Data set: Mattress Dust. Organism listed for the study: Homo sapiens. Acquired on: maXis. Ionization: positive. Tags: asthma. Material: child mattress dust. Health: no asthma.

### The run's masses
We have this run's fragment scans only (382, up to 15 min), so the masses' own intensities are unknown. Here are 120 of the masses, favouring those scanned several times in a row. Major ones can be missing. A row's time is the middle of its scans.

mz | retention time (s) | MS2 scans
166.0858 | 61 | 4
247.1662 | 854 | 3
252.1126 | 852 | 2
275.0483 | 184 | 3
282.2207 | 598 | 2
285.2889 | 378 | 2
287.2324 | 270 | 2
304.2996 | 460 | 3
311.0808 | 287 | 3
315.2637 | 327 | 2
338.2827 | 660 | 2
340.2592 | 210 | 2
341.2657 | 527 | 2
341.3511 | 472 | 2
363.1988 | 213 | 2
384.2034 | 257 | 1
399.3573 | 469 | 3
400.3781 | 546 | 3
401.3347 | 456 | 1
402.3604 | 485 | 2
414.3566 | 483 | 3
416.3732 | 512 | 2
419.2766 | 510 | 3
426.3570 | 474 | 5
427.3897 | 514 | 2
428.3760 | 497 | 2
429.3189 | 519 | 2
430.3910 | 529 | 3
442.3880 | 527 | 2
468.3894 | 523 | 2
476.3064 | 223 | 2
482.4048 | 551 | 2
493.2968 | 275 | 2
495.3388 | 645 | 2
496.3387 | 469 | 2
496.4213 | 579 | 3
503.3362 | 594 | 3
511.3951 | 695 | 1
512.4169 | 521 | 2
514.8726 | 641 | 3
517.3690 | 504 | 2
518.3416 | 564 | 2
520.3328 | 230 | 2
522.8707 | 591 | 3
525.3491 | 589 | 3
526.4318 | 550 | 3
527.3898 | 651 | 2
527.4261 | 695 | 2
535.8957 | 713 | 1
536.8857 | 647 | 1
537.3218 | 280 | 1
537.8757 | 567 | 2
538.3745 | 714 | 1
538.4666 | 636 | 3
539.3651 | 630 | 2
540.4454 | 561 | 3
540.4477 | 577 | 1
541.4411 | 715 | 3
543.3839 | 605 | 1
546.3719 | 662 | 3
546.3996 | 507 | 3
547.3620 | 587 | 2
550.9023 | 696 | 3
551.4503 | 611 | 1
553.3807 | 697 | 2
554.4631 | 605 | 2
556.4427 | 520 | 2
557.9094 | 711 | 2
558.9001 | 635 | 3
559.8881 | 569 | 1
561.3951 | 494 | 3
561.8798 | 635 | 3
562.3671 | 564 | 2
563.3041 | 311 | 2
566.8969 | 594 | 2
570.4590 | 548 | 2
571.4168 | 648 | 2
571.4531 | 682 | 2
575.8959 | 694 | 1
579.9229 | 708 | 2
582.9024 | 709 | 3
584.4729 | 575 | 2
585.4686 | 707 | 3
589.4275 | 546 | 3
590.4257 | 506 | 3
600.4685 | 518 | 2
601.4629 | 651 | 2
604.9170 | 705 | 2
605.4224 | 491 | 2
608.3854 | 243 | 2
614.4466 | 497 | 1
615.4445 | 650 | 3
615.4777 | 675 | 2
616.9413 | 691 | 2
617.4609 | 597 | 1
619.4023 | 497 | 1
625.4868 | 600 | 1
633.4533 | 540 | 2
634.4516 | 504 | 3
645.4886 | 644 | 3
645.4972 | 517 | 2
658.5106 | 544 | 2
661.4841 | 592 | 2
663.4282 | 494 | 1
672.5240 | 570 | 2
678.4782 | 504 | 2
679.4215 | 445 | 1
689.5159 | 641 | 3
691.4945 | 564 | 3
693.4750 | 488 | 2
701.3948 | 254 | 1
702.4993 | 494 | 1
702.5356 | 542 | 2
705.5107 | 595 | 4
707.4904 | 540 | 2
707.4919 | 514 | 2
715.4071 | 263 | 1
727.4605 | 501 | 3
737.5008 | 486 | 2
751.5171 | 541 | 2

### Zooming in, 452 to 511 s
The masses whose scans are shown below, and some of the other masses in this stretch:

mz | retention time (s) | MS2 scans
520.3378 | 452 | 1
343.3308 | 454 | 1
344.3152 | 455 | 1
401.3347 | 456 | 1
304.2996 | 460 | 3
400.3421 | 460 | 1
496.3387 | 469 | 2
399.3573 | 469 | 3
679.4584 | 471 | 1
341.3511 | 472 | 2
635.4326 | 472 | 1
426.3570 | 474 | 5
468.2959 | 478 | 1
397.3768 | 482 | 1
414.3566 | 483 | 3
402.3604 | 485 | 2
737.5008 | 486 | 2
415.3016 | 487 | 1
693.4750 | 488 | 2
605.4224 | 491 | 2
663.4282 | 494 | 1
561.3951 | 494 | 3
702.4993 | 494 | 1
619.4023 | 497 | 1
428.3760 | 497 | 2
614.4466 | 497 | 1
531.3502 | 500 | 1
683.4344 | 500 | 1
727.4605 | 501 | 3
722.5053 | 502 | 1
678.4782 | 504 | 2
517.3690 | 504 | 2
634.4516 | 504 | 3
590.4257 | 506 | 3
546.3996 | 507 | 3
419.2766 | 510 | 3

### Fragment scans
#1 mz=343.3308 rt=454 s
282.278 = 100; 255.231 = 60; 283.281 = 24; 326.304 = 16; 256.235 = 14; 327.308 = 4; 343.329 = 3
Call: Fragment formulas: 326.304 C20H40NO2+, 282.278 C18H36NO+, 255.231 C16H31O2+. Ion C20H43N2O2+, likely [M+H]+ of C20H42N2O2; structure open.

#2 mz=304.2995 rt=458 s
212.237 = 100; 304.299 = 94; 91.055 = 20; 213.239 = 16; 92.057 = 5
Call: Assigned product ions: 212.237 C14H30N+, 91.055 C7H7+. [M]+ of C21H38N: Benzododecinium, CCCCCCCCCCCC[N+](C)(C)Cc1ccccc1, or an isomer much like it. Class: Benzene and substituted derivatives.

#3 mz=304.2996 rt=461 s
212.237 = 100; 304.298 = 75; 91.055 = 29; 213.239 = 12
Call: Fragment formulas: 212.237 C14H30N+, 91.055 C7H7+. [M]+ of C21H38N: Benzododecinium, CCCCCCCCCCCC[N+](C)(C)Cc1ccccc1, or an isomer much like it. Class: Benzene and substituted derivatives.

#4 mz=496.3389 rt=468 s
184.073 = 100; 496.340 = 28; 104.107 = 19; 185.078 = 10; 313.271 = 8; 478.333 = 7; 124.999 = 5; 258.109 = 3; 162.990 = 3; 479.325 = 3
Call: Assigned ions: 478.333 C24H49NO6P+, 313.271 C19H37O3+, 184.073 C5H15NO4P+, 124.999 C2H6O4P+, 104.107 C5H14NO+. Level 3: LPC 16:0 | C24H50NO7P | [M+H]+. Branching and the place of the chain on the backbone are not determined.

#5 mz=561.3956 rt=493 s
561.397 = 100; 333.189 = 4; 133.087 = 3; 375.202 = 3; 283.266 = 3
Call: Tentatively Octaethylene glycol monododecyl ether, CCCCCCCCCCCCOCCOCCOCCOCCOCCOCCOCCOCCO or a related isomer (C28H58O9, [M+Na]+).

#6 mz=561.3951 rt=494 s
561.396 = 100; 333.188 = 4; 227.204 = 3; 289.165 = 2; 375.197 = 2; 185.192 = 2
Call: Assigned ions: 375.197 C16H32NaO8+, 333.188 C14H30NaO7+. The ion is C28H58NaO9+.
Structure candidates for C28H58O9 [M+Na]+, most likely first: Octaethylene glycol monododecyl ether, CCCCCCCCCCCCOCCOCCOCCOCCOCCOCCOCCOCCO: 26% | CCCCCCCCCCOCCOCCOCCOCCOCCOCCOCCOCCOCC: 3% | none of these: 71%

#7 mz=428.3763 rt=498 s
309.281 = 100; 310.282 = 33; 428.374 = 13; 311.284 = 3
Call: Tentatively CCCCCCCCC=CCCCCCCCC(=O)OCC[N+](C)(CCO)CCO or a related isomer (C25H50NO4, [M]+).

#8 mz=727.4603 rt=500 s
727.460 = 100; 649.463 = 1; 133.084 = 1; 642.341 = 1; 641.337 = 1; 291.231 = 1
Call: [M+Na]+ of C37H68O12; best candidate, uncertain: CCCCCCCCCc1ccc(OCCOCCOCCOCCOCCOCCOCCOCCOCCOCCOCCO)cc1. Another ion of the same compound would help confirm this.

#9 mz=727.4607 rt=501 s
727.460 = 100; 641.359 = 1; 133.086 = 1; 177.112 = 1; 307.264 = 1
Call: Best ion formula, uncertain: C37H68NaO12+. Another ion of the same compound would help confirm this.

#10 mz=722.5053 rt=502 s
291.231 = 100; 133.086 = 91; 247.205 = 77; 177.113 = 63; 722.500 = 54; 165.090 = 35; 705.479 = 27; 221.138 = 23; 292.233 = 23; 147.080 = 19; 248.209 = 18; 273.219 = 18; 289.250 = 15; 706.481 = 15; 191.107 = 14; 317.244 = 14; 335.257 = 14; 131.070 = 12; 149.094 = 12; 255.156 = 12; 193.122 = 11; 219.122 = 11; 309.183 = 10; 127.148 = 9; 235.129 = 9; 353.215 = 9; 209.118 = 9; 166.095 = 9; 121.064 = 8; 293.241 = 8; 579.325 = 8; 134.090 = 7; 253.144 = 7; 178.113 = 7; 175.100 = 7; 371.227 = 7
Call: Appears at about the same time as scan 8, and together they fit one molecule, C37H68O12, as [M+Na]+ there and [M+NH4]+ here. Fragment formulas: 705.479 C37H69O12+, 291.231 C19H31O2+, 247.205 C17H27O+, 221.138 C10H21O5+, 165.090 C10H13O2+, 133.086 C6H13O3+. Tentatively CCCCCCCCCc1ccc(OCCOCCOCCOCCOCCOCCOCCOCCOCCOCCOCCO)cc1 or a related isomer (C37H68O12, [M+NH4]+). Class: Phenol ethers.
Structure candidates for C37H68O12 [M+NH4]+, most likely first: CCCCCCCCCc1ccc(OCCOCCOCCOCCOCCOCCOCCOCCOCCOCCOCCO)cc1: 39% | CCCCCCC(C)(C)c1ccc(OCCOCCOCCOCCOCCOCCOCCOCCOCCOCCOCCO)cc1: 5% | CCC(C)CCC(CC)c1ccc(OCCOCCOCCOCCOCCOCCOCCOCCOCCOCCOCCO)cc1: 5% | CCCCCC(C)(CC)c1ccc(OCCOCCOCCOCCOCCOCCOCCOCCOCCOCCOCCO)cc1: 4% | none of these: 47%

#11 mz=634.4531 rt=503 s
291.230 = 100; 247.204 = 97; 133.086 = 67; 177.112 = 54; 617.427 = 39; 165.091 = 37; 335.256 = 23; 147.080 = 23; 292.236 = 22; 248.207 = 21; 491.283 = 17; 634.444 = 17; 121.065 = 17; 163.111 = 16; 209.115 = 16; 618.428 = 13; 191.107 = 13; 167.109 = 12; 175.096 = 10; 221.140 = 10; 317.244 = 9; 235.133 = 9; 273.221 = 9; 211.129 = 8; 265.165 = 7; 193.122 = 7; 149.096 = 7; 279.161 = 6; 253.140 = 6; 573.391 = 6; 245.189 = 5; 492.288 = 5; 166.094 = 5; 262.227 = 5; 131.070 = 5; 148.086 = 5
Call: Assigned ions: 291.230 C19H31O2+, 247.204 C17H27O+. [M+NH4]+ of C33H60O10; best candidate, uncertain: Nonoxynol-9, CCCCCCCCCc1ccc(OCCOCCOCCOCCOCCOCCOCCOCCOCCO)cc1.
Structure candidates for C33H60O10 [M+NH4]+, most likely first: Nonoxynol-9, CCCCCCCCCc1ccc(OCCOCCOCCOCCOCCOCCOCCOCCOCCO)cc1: 53% | CCC(C)CCC(CC)c1ccc(OCCOCCOCCOCCOCCOCCOCCOCCOCCO)cc1: 7% | CCC(C)CC(C)(CC)c1ccc(OCCOCCOCCOCCOCCOCCOCCOCCOCCO)cc1: 6% | CCCCCCC(C)(C)c1ccc(OCCOCCOCCOCCOCCOCCOCCOCCOCCO)cc1: 5% | none of these: 29%

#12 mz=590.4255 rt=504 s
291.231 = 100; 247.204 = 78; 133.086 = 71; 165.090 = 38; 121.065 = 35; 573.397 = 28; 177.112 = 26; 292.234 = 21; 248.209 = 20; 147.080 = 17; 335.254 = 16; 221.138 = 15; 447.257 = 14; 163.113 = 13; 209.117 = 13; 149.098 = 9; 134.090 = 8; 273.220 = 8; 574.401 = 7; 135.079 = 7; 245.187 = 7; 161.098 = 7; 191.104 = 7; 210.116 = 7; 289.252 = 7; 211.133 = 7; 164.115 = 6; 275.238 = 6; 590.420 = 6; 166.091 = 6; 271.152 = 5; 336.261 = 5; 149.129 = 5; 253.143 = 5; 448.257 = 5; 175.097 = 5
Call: Tentatively CCCCCCCCCc1ccc(OCCOCCOCCOCCOCCOCCOCCOCCO)cc1 or a related isomer (C31H56O9, [M+NH4]+).
Structure candidates for C31H56O9 [M+NH4]+, most likely first: CCCCCCC(C)(C)c1ccc(OCCOCCOCCOCCOCCOCCOCCOCCO)cc1: 19% | CCCCCCCCCc1ccc(OCCOCCOCCOCCOCCOCCOCCOCCO)cc1: 19% | none of these: 62%

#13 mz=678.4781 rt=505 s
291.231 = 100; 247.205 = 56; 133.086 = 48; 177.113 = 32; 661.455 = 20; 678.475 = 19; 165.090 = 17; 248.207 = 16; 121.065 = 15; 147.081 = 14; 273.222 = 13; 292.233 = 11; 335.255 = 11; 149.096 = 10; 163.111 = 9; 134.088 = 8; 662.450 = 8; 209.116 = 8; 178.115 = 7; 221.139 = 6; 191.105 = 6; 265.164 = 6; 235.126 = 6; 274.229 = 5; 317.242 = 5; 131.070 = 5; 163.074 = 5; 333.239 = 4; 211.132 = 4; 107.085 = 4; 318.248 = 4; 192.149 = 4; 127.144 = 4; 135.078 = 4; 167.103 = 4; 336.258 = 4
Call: Fragment formulas: 661.455 C35H65O11+, 291.231 C19H31O2+, 247.205 C17H27O+, 133.086 C6H13O3+. Tentatively CCCCCCCCCc1ccc(OCCOCCOCCOCCOCCOCCOCCOCCOCCOCCO)cc1 or a related isomer (C35H64O11, [M+NH4]+).
Structure candidates for C35H64O11 [M+NH4]+, most likely first: CCCCCCCCCc1ccc(OCCOCCOCCOCCOCCOCCOCCOCCOCCOCCO)cc1: 27% | CCCCCCC(C)(C)c1ccc(OCCOCCOCCOCCOCCOCCOCCOCCOCCOCCO)cc1: 16% | CC(C)CC(C)CC(C)c1ccc(OCCOCCOCCOCCOCCOCCOCCOCCOCCOCCO)cc1: 4% | none of these: 53%

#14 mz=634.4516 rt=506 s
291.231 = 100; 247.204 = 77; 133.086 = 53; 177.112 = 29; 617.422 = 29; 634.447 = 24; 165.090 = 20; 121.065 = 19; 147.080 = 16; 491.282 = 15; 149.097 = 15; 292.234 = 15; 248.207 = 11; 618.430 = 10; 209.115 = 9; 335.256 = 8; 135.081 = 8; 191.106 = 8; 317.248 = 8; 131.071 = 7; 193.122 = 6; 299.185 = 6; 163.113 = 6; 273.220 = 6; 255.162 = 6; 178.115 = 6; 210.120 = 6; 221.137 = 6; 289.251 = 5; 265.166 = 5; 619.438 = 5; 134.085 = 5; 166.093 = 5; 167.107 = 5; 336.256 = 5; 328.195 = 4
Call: Fragment formulas: 617.422 C33H61O10+, 291.231 C19H31O2+, 247.204 C17H27O+, 165.090 C10H13O2+, 133.086 C6H13O3+, 121.065 C8H9O+. [M+NH4]+ of C33H60O10; best candidate, uncertain: Nonoxynol-9, CCCCCCCCCc1ccc(OCCOCCOCCOCCOCCOCCOCCOCCOCCO)cc1.
Structure candidates for C33H60O10 [M+NH4]+, most likely first: Nonoxynol-9, CCCCCCCCCc1ccc(OCCOCCOCCOCCOCCOCCOCCOCCOCCO)cc1: 53% | CCC(C)CCC(CC)c1ccc(OCCOCCOCCOCCOCCOCCOCCOCCOCCO)cc1: 7% | CCC(C)CC(C)(CC)c1ccc(OCCOCCOCCOCCOCCOCCOCCOCCOCCO)cc1: 6% | CCCCCCC(C)(C)c1ccc(OCCOCCOCCOCCOCCOCCOCCOCCOCCO)cc1: 5% | none of these: 29%

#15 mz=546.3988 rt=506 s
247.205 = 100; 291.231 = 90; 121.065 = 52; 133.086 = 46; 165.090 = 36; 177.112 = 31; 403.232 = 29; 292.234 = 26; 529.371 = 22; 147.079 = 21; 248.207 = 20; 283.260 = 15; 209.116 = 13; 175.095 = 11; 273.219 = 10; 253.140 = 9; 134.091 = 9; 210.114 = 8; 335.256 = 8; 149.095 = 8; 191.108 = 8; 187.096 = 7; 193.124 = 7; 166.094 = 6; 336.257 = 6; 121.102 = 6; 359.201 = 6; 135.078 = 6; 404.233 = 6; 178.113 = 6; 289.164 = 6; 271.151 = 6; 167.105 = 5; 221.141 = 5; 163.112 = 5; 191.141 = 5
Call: Fragment formulas: 291.231 C19H31O2+, 247.205 C17H27O+, 121.065 C8H9O+. Tentatively CCCCCCCCCc1ccc(OCCOCCOCCOCCOCCOCCOCCO)cc1 or a related isomer (C29H52O8, [M+NH4]+).
Structure candidates for C29H52O8 [M+NH4]+, most likely first: CCCCCCCCCc1ccc(OCCOCCOCCOCCOCCOCCOCCO)cc1: 21% | CCCCCCC(C)(C)c1ccc(OCCOCCOCCOCCOCCOCCOCCO)cc1: 17% | none of these: 62%

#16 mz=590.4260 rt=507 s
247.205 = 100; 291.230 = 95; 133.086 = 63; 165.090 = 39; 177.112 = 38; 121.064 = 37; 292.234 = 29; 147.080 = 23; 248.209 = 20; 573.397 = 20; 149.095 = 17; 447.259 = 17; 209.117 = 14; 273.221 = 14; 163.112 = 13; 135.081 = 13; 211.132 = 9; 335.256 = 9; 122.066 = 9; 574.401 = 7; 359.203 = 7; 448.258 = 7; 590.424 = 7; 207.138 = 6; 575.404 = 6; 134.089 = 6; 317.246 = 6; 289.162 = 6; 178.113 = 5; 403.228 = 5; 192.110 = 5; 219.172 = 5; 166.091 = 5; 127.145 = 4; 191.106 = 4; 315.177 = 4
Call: Assigned product ions: 573.397 C31H57O9+, 291.230 C19H31O2+, 247.205 C17H27O+, 165.090 C10H13O2+, 147.080 C10H11O+, 121.064 C8H9O+. Tentatively CCCCCCCCCc1ccc(OCCOCCOCCOCCOCCOCCOCCOCCO)cc1 or a related isomer (C31H56O9, [M+NH4]+).
Structure candidates for C31H56O9 [M+NH4]+, most likely first: CCCCCCC(C)(C)c1ccc(OCCOCCOCCOCCOCCOCCOCCOCCO)cc1: 19% | CCCCCCCCCc1ccc(OCCOCCOCCOCCOCCOCCOCCOCCO)cc1: 19% | none of these: 62%

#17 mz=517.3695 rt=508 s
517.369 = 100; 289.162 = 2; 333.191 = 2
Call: Tentatively Dodecylheptaglycol, CCCCCCCCCCCCOCCOCCOCCOCCOCCOCCOCCO or a related isomer (C26H54O8, [M+Na]+). Another ion of the same compound would help confirm this.

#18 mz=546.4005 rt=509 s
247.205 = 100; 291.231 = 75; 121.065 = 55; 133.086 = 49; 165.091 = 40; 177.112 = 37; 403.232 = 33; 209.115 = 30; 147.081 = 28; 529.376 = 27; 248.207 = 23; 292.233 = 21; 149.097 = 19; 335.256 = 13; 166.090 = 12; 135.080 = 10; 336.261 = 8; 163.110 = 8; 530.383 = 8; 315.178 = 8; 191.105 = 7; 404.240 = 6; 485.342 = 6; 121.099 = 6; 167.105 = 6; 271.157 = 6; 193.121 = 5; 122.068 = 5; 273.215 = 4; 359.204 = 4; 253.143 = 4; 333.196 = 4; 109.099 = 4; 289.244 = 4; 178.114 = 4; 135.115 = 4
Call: Fragment formulas: 403.232 C20H35O8+, 291.231 C19H31O2+, 247.205 C17H27O+, 209.115 C12H17O3+, 165.091 C10H13O2+, 121.065 C8H9O+. Tentatively CCCCCCCCCc1ccc(OCCOCCOCCOCCOCCOCCOCCO)cc1 or a related isomer (C29H52O8, [M+NH4]+).
Structure candidates for C29H52O8 [M+NH4]+, most likely first: CCCCCCCCCc1ccc(OCCOCCOCCOCCOCCOCCOCCO)cc1: 21% | CCCCCCC(C)(C)c1ccc(OCCOCCOCCOCCOCCOCCOCCO)cc1: 17% | none of these: 62%

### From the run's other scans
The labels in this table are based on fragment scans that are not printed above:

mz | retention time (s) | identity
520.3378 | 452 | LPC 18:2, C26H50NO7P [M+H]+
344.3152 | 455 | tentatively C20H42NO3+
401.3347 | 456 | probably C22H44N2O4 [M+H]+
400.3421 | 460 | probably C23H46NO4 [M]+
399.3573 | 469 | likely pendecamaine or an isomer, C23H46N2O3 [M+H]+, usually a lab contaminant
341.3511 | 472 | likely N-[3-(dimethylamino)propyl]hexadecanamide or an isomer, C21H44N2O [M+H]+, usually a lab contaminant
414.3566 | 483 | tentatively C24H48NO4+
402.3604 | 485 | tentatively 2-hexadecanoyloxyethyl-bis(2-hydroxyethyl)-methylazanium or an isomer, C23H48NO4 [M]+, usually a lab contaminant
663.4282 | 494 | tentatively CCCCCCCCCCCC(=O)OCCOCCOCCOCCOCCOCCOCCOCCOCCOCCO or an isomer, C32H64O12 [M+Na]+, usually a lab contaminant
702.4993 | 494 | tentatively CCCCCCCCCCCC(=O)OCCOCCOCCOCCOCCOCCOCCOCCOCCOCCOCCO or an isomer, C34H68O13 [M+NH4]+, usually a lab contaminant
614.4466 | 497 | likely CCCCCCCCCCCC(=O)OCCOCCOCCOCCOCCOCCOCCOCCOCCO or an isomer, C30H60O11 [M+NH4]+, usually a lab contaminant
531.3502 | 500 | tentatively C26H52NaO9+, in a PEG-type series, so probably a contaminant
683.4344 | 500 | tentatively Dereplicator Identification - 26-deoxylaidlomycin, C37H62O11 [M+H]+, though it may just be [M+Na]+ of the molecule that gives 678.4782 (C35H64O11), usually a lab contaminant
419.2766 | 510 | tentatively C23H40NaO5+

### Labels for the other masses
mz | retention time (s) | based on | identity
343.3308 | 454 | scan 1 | probably C20H42N2O2 [M+H]+
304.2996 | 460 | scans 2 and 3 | Benzododecinium or an isomer, C21H38N [M]+, usually a lab contaminant
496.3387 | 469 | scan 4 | LPC 16:0, C24H50NO7P [M+H]+
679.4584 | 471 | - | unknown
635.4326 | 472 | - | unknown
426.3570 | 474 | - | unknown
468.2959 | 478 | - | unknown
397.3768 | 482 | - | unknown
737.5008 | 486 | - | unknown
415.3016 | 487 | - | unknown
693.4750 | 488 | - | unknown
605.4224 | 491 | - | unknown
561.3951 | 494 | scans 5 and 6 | tentatively Octaethylene glycol monododecyl ether or an isomer, C28H58O9 [M+Na]+, usually a lab contaminant
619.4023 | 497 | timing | probably [M+Na]+ of the molecule that gives 614.4466 (likely CCCCCCCCCCCC(=O)OCCOCCOCCOCCOCCOCCOCCOCCOCCO or an isomer), usually a lab contaminant
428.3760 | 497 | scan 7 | tentatively CCCCCCCCC=CCCCCCCCC(=O)OCC[N+](C)(CCO)CCO or an isomer, C25H50NO4 [M]+, usually a lab contaminant
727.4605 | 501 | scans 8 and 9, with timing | probably [M+Na]+ of the molecule that gives 722.5053 (C37H68O12), usually a lab contaminant
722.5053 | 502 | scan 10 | tentatively CCCCCCCCCc1ccc(OCCOCCOCCOCCOCCOCCOCCOCCOCCOCCOCCO)cc1 or an isomer, C37H68O12 [M+NH4]+, usually a lab contaminant
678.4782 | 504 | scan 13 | tentatively CCCCCCCCCc1ccc(OCCOCCOCCOCCOCCOCCOCCOCCOCCOCCO)cc1 or an isomer, C35H64O11 [M+NH4]+, usually a lab contaminant
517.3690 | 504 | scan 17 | tentatively Dodecylheptaglycol or an isomer, C26H54O8 [M+Na]+, usually a lab contaminant
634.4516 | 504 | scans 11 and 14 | tentatively Nonoxynol-9, C33H60O10 [M+NH4]+, usually a lab contaminant
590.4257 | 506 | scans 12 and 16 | tentatively CCCCCCCCCc1ccc(OCCOCCOCCOCCOCCOCCOCCOCCO)cc1 or an isomer, C31H56O9 [M+NH4]+, usually a lab contaminant
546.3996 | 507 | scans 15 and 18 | tentatively CCCCCCCCCc1ccc(OCCOCCOCCOCCOCCOCCOCCO)cc1 or an isomer, C29H52O8 [M+NH4]+, usually a lab contaminant

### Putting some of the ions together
- At 497 s, 2 masses probably come from one molecule, likely CCCCCCCCCCCC(=O)OCCOCCOCCOCCOCCOCCOCCOCCOCCO or an isomer (C30H60O11), usually a lab contaminant: 614.4466 [M+NH4]+ and 619.4023 [M+Na]+.
- At 502 s, 2 masses probably come from one molecule, tentatively CCCCCCCCCc1ccc(OCCOCCOCCOCCOCCOCCOCCOCCOCCOCCOCCO)cc1 or an isomer (C37H68O12), usually a lab contaminant: 722.5053 [M+NH4]+ and 727.4605 [M+Na]+.